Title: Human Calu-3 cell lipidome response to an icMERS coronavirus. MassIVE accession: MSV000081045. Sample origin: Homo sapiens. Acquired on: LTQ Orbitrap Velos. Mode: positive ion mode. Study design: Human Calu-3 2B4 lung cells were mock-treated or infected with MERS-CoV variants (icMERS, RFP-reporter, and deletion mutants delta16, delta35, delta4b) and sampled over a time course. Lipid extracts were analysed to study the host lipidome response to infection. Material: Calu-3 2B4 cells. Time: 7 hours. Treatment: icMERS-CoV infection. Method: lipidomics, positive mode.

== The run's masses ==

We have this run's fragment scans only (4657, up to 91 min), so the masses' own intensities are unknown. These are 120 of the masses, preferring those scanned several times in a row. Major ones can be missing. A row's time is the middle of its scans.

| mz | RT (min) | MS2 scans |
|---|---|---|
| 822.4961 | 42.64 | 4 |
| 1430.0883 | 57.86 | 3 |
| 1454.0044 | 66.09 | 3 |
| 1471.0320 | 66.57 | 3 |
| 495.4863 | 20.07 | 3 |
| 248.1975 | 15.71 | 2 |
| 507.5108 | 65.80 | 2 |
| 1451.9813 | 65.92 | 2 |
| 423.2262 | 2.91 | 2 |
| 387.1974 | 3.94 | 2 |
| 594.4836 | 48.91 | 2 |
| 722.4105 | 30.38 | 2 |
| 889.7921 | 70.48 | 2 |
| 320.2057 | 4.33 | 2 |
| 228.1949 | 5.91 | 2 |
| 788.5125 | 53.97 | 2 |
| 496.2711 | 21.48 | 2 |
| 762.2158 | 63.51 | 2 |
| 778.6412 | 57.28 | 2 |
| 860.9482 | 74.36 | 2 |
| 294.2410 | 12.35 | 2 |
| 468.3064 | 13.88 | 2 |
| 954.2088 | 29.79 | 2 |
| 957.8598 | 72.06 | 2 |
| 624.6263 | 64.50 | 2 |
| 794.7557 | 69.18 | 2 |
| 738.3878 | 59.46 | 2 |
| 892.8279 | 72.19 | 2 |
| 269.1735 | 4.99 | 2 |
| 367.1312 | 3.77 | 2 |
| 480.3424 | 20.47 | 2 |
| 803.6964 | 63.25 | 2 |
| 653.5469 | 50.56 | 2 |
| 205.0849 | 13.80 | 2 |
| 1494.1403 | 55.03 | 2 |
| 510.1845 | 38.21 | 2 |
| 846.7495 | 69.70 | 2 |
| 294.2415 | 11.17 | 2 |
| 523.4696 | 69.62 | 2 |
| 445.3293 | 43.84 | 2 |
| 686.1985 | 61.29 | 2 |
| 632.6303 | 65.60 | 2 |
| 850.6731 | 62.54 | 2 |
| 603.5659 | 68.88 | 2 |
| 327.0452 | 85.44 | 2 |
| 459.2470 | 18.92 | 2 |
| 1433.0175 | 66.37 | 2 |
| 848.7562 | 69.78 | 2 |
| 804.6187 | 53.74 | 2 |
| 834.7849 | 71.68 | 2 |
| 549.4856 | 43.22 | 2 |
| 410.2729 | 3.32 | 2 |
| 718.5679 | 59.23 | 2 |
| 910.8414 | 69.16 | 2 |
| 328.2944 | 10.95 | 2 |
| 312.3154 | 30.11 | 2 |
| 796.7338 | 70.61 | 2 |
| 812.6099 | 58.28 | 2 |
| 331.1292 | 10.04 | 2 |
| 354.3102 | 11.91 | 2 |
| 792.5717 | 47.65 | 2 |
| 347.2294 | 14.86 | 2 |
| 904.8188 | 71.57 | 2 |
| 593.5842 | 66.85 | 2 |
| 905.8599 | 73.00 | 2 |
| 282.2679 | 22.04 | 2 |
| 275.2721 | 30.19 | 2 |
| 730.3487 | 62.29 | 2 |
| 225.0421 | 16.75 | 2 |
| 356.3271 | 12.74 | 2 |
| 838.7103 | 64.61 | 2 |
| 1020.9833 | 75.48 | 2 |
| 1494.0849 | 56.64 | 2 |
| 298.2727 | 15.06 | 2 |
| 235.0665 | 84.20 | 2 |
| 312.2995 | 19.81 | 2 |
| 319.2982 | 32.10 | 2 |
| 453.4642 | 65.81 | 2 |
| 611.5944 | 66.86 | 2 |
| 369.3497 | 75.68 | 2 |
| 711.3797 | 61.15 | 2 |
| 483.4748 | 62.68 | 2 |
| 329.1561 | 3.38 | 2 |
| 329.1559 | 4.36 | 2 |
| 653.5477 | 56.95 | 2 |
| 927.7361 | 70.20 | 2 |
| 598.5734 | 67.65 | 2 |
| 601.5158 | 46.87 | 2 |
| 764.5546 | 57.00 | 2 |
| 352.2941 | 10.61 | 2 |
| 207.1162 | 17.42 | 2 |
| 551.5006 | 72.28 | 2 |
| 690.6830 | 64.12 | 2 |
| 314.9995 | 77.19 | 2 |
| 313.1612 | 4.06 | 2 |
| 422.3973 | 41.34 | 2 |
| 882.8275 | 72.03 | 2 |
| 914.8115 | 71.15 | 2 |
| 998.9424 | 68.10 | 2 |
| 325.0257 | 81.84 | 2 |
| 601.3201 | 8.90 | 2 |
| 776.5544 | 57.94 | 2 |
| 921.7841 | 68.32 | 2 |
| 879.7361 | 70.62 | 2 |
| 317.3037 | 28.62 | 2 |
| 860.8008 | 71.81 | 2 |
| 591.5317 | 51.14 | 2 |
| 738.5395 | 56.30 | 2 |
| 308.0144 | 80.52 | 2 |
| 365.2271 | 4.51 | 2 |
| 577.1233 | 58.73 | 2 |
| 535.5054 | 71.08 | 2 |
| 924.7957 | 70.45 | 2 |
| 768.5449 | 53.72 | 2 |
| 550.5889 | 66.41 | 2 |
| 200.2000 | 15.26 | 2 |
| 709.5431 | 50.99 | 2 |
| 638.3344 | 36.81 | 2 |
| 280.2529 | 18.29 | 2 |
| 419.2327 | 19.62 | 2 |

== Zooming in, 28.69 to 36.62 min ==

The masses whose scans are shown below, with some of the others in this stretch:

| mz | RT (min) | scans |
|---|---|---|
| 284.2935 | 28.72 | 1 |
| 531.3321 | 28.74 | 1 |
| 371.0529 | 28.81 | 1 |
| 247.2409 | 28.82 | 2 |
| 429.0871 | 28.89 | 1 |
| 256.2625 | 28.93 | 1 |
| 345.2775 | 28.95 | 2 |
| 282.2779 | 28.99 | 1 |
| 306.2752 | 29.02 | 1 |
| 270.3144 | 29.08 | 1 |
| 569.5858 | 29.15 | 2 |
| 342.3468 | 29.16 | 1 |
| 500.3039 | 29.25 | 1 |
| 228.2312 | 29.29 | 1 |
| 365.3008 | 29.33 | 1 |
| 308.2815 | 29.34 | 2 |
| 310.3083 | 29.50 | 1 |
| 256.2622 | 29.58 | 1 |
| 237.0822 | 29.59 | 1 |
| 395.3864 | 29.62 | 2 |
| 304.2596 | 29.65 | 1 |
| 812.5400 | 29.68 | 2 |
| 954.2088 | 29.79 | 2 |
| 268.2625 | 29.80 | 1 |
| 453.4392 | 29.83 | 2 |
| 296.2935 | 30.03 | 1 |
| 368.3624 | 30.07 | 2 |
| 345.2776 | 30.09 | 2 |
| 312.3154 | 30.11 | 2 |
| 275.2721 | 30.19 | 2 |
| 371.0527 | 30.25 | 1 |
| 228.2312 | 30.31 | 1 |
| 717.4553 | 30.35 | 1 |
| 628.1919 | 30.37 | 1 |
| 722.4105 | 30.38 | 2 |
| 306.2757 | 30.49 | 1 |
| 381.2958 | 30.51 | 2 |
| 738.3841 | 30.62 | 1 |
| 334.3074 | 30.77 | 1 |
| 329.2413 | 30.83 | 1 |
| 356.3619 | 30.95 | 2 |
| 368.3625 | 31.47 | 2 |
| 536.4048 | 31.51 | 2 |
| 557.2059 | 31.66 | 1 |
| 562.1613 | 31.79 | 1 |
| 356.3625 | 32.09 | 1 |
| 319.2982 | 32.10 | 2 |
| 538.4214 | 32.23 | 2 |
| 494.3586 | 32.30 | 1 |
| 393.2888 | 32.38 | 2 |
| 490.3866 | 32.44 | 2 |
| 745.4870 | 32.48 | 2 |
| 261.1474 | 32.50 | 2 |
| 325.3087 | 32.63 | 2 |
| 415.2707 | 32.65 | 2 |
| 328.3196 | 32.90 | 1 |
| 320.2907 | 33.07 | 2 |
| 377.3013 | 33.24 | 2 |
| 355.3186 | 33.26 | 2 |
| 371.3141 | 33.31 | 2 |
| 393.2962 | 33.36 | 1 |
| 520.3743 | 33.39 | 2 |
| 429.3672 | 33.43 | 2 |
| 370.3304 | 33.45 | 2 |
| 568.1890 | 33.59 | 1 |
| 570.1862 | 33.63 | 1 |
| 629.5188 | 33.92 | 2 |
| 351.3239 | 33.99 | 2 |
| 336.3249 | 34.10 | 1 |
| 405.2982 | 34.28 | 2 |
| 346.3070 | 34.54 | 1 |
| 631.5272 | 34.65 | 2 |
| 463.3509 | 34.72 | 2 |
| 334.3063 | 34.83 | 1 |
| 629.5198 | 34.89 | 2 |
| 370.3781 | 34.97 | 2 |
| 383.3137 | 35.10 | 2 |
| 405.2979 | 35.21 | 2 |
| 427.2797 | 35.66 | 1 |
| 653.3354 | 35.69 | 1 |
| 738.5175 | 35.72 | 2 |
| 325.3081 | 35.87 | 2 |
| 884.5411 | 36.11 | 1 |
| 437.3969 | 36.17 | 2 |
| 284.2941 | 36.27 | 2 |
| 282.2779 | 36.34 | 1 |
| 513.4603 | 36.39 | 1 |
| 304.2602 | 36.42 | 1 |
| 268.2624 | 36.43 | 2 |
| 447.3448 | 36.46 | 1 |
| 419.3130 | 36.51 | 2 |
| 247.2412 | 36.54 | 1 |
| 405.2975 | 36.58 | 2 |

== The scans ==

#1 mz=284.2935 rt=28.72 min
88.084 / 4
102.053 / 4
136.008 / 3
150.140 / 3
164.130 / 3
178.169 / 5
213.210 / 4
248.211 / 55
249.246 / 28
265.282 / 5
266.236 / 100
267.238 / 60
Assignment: Ion formula probably C18H38NO+. Much of the strong signal is not assigned to this ion.

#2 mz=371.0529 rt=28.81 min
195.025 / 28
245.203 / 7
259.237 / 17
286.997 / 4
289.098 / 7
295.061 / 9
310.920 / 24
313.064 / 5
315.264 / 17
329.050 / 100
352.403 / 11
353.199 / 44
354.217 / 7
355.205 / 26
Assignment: Reads as metal adduct ion. A better scan would help confirm this.

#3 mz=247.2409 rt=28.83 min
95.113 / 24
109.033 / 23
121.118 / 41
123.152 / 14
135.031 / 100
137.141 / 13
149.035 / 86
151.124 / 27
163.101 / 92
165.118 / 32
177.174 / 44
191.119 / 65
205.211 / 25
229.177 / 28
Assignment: The ion is C18H31+. A better scan would help confirm this. Much of the strong signal is not assigned to this ion.

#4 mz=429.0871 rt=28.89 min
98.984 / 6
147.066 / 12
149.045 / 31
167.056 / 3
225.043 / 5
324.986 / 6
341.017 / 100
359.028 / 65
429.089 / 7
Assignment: Reads as siloxane background ion.

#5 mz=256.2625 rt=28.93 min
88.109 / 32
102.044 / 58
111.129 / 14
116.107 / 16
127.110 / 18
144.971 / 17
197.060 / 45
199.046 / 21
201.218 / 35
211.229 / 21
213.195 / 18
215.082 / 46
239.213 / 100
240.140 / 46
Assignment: Ion formula probably C16H34NO+. A better scan would help confirm this.

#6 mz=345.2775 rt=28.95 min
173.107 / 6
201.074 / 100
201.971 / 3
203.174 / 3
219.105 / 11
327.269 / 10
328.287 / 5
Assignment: Losses from the precursor: H2O to 327.269. The ion is C23H37O2+. A better scan would help confirm this. Much of the strong signal is not assigned to this ion.

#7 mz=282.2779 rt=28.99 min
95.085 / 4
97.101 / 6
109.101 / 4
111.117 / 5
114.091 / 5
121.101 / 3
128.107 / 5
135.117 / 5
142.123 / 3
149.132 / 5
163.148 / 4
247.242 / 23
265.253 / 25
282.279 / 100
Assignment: Losses from the precursor: NH3 to 265.253, H2O + NH3 to 247.242. Assigned product ions: 265.253 C18H33O+, 247.242 C18H31+, 149.132 C11H17+, 135.117 C10H15+, 128.107 C7H14NO+, 97.101 C7H13+. A weak lead: FA 18:1 amide, C18H35NO, [M+H]+.

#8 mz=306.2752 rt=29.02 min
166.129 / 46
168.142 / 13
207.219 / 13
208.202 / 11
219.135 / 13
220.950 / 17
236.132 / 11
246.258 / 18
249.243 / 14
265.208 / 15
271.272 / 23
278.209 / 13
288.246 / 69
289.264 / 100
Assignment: Ion formula probably C18H37NNaO+. Another ion of the same compound would help confirm this. Much of the strong signal is not assigned to this ion.

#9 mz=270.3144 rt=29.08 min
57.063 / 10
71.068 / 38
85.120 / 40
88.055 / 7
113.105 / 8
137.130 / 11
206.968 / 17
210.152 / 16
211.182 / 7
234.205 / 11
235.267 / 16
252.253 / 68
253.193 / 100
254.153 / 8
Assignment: Ion formula probably C18H40N+. Much of the strong signal is not assigned to this ion.

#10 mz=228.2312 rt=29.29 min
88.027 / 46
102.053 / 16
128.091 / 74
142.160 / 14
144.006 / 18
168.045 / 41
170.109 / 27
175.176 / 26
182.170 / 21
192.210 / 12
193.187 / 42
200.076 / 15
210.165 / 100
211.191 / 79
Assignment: Ion formula probably C14H30NO+. Much of the strong signal is not assigned to this ion.

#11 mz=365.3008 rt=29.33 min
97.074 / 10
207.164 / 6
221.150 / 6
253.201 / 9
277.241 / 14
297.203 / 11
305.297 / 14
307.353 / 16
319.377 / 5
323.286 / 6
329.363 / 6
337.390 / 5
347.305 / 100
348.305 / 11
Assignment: Ion formula probably C21H42NaO3+. Another ion of the same compound would help confirm this. Much of the strong signal is not assigned to this ion.

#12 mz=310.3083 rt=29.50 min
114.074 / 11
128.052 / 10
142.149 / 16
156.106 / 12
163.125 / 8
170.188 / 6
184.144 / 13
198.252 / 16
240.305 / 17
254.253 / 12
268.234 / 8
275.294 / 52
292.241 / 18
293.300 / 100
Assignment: Ion formula probably C20H40NO+. A better scan would help confirm this. Much of the strong signal is not assigned to this ion.

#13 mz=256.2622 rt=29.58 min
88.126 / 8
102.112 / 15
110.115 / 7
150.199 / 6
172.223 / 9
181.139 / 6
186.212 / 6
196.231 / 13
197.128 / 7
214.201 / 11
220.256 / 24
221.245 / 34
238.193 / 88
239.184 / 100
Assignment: Ion formula probably C16H34NO+. Much of the strong signal is not assigned to this ion.

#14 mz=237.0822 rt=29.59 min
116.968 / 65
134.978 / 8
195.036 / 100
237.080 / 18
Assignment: Reads as inorganic or metal-containing ion.

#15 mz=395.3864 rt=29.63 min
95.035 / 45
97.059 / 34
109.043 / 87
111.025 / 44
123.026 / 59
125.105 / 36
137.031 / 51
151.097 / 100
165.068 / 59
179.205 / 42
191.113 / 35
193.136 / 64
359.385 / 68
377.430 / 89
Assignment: The ion is C26H51O2+. A better scan would help confirm this. Much of the strong signal is not assigned to this ion.

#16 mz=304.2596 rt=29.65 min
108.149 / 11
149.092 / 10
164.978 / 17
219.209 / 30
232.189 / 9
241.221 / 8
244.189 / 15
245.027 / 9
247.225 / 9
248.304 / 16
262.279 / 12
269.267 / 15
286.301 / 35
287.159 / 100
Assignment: The ion is C18H35NNaO+. Another ion of the same compound would help confirm this. Much of the strong signal is not assigned to this ion.

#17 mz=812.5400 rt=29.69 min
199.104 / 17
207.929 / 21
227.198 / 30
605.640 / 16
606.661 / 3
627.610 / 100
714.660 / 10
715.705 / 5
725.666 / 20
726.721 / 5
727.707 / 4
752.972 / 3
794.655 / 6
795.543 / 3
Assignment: Ion formula probably C44H79NO10P+.

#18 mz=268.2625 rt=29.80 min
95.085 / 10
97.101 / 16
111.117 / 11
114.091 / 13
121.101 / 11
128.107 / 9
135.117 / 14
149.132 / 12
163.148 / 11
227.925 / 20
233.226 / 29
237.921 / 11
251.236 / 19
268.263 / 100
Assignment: Losses from the precursor: NH3 to 251.236, H2O + NH3 to 233.226. Assigned ions: 251.236 C17H31O+, 233.226 C17H29+, 97.101 C7H13+. Likely the lipid FA 17:1 amide (C17H33NO, [M+H]+).

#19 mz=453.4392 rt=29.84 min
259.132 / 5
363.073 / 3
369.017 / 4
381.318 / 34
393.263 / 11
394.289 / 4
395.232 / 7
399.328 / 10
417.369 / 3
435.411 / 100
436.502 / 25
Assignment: Ion formula probably C28H57N2O2+. A better scan would help confirm this.

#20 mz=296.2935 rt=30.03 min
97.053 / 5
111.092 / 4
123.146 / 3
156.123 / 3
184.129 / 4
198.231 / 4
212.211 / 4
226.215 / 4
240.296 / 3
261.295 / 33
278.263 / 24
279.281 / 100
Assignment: Ion formula probably C19H38NO+. A better scan would help confirm this. Much of the strong signal is not assigned to this ion.

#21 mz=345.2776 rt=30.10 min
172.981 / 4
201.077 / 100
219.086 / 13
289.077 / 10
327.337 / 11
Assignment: The ion is C23H37O2+. A better scan would help confirm this. Much of the strong signal is not assigned to this ion.

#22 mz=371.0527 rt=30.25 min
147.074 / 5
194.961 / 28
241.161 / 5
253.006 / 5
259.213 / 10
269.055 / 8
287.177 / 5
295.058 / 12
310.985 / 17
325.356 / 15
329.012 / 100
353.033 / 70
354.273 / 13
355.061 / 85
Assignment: Reads as metal adduct ion. A better scan would help confirm this.

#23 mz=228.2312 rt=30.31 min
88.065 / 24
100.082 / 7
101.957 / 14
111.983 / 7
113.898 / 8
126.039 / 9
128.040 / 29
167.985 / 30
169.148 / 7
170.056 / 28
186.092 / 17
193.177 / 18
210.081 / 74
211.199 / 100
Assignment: Ion formula probably C14H30NO+. Much of the strong signal is not assigned to this ion.

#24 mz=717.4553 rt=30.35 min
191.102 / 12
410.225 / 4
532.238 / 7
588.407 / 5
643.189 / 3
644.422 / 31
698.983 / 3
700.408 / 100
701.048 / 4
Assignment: Ion formula probably C42H61N4O6+. A better scan would help confirm this. Much of the strong signal is not assigned to this ion.

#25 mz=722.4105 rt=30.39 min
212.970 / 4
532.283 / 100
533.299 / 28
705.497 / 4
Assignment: Ion formula probably C42H57N3NaO6+.

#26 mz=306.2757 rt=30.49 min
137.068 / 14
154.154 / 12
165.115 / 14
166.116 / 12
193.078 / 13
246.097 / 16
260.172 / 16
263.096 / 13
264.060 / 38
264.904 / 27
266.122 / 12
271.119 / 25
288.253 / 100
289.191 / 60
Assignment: Ion formula probably C18H37NNaO+. Another ion of the same compound would help confirm this. Much of the strong signal is not assigned to this ion.

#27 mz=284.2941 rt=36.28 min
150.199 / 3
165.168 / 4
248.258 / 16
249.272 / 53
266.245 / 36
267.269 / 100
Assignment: Losses from the precursor: NH3 to 267.269. Ion formula probably C18H38NO+. A better scan would help confirm this. Much of the strong signal is not assigned to this ion.

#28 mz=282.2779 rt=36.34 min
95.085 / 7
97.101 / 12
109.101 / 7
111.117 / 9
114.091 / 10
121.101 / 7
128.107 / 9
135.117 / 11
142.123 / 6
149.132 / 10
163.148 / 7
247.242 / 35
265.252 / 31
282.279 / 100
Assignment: Losses from the precursor: NH3 to 265.252, H2O + NH3 to 247.242. Assigned product ions: 265.252 C18H33O+, 247.242 C18H31+, 135.117 C10H15+, 97.101 C7H13+. A weak lead: FA 18:1 amide, C18H35NO, [M+H]+.

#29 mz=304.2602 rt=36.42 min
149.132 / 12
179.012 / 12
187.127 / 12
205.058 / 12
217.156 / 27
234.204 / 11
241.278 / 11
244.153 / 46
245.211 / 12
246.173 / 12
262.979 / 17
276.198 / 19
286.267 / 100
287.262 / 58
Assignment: Ion formula probably C18H35NNaO+. Another ion of the same compound would help confirm this. Much of the strong signal is not assigned to this ion.

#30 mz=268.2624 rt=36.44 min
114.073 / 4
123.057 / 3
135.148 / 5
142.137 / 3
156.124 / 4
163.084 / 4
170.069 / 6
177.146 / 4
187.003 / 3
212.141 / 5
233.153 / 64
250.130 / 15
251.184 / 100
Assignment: The ion is C17H34NO+. A better scan would help confirm this. Much of the strong signal is not assigned to this ion.

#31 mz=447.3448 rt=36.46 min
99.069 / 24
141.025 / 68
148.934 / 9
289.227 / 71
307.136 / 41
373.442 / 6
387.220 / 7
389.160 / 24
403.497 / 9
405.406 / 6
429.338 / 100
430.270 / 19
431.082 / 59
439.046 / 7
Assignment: The ion is C28H47O4+. Much of the strong signal is not assigned to this ion.

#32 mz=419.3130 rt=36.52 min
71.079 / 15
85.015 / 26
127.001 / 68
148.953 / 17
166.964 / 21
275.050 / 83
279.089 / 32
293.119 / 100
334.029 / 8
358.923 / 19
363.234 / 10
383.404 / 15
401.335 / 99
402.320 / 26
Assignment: Ion formula probably C26H43O4+. A better scan would help confirm this. Much of the strong signal is not assigned to this ion.

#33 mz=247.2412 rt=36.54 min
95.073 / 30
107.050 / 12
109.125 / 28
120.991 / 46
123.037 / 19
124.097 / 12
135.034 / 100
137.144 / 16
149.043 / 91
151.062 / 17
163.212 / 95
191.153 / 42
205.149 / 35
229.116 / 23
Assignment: Ion formula probably C18H31+. A better scan would help confirm this. Much of the strong signal is not assigned to this ion.

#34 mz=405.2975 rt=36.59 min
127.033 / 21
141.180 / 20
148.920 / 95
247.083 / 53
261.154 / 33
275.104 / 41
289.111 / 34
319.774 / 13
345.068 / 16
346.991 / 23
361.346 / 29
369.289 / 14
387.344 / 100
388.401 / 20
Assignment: Ion formula probably C25H41O4+. A better scan would help confirm this. Much of the strong signal is not assigned to this ion.

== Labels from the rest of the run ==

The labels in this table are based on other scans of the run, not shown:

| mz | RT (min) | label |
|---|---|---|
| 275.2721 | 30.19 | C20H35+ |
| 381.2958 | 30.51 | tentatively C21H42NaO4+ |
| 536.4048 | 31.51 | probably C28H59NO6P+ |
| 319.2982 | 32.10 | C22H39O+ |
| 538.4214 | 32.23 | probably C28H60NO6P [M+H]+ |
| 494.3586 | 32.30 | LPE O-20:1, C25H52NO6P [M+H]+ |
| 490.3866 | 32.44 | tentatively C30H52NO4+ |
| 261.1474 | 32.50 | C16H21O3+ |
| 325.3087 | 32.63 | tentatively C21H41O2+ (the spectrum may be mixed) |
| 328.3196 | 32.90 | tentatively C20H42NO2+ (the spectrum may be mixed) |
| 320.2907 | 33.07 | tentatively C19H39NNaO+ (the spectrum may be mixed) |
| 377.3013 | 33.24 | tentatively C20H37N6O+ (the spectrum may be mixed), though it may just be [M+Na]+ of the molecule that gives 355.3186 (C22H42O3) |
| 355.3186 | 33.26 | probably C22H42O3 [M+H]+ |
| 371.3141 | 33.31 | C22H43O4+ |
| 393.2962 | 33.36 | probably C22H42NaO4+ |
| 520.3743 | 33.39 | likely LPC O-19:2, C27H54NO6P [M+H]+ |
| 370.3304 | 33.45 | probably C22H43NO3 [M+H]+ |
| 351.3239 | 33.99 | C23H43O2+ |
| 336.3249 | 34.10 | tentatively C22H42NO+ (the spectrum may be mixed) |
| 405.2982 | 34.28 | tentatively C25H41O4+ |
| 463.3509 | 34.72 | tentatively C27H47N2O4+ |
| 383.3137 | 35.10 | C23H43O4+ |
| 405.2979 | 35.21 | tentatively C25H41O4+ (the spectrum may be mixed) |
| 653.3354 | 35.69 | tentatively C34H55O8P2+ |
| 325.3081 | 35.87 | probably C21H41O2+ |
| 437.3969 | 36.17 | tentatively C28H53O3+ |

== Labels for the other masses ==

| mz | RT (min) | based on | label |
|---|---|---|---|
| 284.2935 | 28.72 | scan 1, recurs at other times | tentatively C18H38NO+ (the spectrum may be mixed) (perhaps background, or a peak's tail) |
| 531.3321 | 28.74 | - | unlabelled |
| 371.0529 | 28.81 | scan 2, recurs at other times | probably a metal adduct ion (perhaps background, or a peak's tail) |
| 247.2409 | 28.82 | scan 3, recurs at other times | probably C18H31+ (the spectrum may be mixed) (perhaps background, or a peak's tail) |
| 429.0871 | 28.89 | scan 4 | probably a siloxane background ion |
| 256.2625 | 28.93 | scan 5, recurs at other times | tentatively C16H34NO+ (perhaps background, or a peak's tail) |
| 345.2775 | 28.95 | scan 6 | probably C23H37O2+ (the spectrum may be mixed) |
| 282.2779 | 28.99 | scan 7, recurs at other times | tentatively FA 18:1 amide, C18H35NO [M+H]+, usually a lab contaminant (perhaps background, or a peak's tail) |
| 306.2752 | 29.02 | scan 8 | tentatively C18H37NNaO+ (the spectrum may be mixed) |
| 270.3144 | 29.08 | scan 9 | tentatively C18H40N+ (the spectrum may be mixed) |
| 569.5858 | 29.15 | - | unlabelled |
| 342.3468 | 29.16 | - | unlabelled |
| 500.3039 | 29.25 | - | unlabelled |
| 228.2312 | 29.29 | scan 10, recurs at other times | tentatively C14H30NO+ (the spectrum may be mixed) (perhaps background, or a peak's tail) |
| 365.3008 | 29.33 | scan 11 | tentatively C21H42NaO3+ (the spectrum may be mixed) |
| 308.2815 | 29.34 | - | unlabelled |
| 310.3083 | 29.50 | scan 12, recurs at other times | tentatively C20H40NO+ (the spectrum may be mixed) (perhaps background, or a peak's tail) |
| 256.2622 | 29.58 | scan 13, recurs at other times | tentatively C16H34NO+ (the spectrum may be mixed) (perhaps background, or a peak's tail) |
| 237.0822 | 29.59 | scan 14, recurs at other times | probably an inorganic or metal-containing ion (perhaps background, or a peak's tail) |
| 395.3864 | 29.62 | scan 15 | probably C26H51O2+ (the spectrum may be mixed) |
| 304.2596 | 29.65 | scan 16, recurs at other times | probably C18H35NNaO+ (the spectrum may be mixed) (perhaps background, or a peak's tail) |
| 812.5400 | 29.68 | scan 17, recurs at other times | tentatively C44H79NO10P+ (perhaps background, or a peak's tail) |
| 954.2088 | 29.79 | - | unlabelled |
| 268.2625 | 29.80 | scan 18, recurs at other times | likely FA 17:1 amide, C17H33NO [M+H]+, usually a lab contaminant (perhaps background, or a peak's tail) |
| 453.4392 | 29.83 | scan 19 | tentatively C28H57N2O2+ |
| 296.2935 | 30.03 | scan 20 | tentatively C19H38NO+ (the spectrum may be mixed) |
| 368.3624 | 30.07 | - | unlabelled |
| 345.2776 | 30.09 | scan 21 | probably C23H37O2+ (the spectrum may be mixed) |
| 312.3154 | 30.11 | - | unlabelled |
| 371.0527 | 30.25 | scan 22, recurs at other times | probably a metal adduct ion (perhaps background, or a peak's tail) |
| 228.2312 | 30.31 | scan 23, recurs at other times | tentatively C14H30NO+ (the spectrum may be mixed) (perhaps background, or a peak's tail) |
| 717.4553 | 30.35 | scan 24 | tentatively C42H61N4O6+ (the spectrum may be mixed) |
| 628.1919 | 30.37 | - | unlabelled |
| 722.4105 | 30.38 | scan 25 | tentatively C42H57N3NaO6+ |
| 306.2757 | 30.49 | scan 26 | tentatively C18H37NNaO+ (the spectrum may be mixed) |
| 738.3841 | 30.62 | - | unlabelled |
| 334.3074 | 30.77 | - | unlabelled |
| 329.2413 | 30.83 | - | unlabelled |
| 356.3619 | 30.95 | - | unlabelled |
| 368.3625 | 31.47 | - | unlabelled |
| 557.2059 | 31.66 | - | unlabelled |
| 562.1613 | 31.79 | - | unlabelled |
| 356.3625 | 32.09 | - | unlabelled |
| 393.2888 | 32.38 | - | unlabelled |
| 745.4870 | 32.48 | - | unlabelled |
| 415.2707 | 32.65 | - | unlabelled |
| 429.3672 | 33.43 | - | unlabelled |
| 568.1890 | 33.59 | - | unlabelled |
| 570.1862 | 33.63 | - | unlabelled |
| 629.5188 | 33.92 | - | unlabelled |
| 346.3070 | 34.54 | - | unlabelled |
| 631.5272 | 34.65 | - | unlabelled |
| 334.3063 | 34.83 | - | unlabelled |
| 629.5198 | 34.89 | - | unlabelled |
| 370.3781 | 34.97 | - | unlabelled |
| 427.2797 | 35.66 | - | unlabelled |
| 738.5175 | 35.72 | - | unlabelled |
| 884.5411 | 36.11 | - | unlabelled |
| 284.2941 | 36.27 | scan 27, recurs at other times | tentatively C18H38NO+ (the spectrum may be mixed) (perhaps background, or a peak's tail) |
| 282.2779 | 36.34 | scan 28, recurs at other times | tentatively FA 18:1 amide, C18H35NO [M+H]+, usually a lab contaminant (perhaps background, or a peak's tail) |
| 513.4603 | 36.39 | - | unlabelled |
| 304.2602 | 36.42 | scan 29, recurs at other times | tentatively C18H35NNaO+ (the spectrum may be mixed) (perhaps background, or a peak's tail) |
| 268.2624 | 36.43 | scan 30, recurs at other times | probably C17H34NO+ (the spectrum may be mixed) (perhaps background, or a peak's tail) |
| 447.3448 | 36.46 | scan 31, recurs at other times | probably C28H47O4+ (the spectrum may be mixed) (perhaps background, or a peak's tail) |
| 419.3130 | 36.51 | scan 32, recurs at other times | tentatively C26H43O4+ (the spectrum may be mixed) (perhaps background, or a peak's tail) |
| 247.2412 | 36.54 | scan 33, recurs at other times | tentatively C18H31+ (the spectrum may be mixed) (perhaps background, or a peak's tail) |
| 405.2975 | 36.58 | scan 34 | tentatively C25H41O4+ (the spectrum may be mixed) |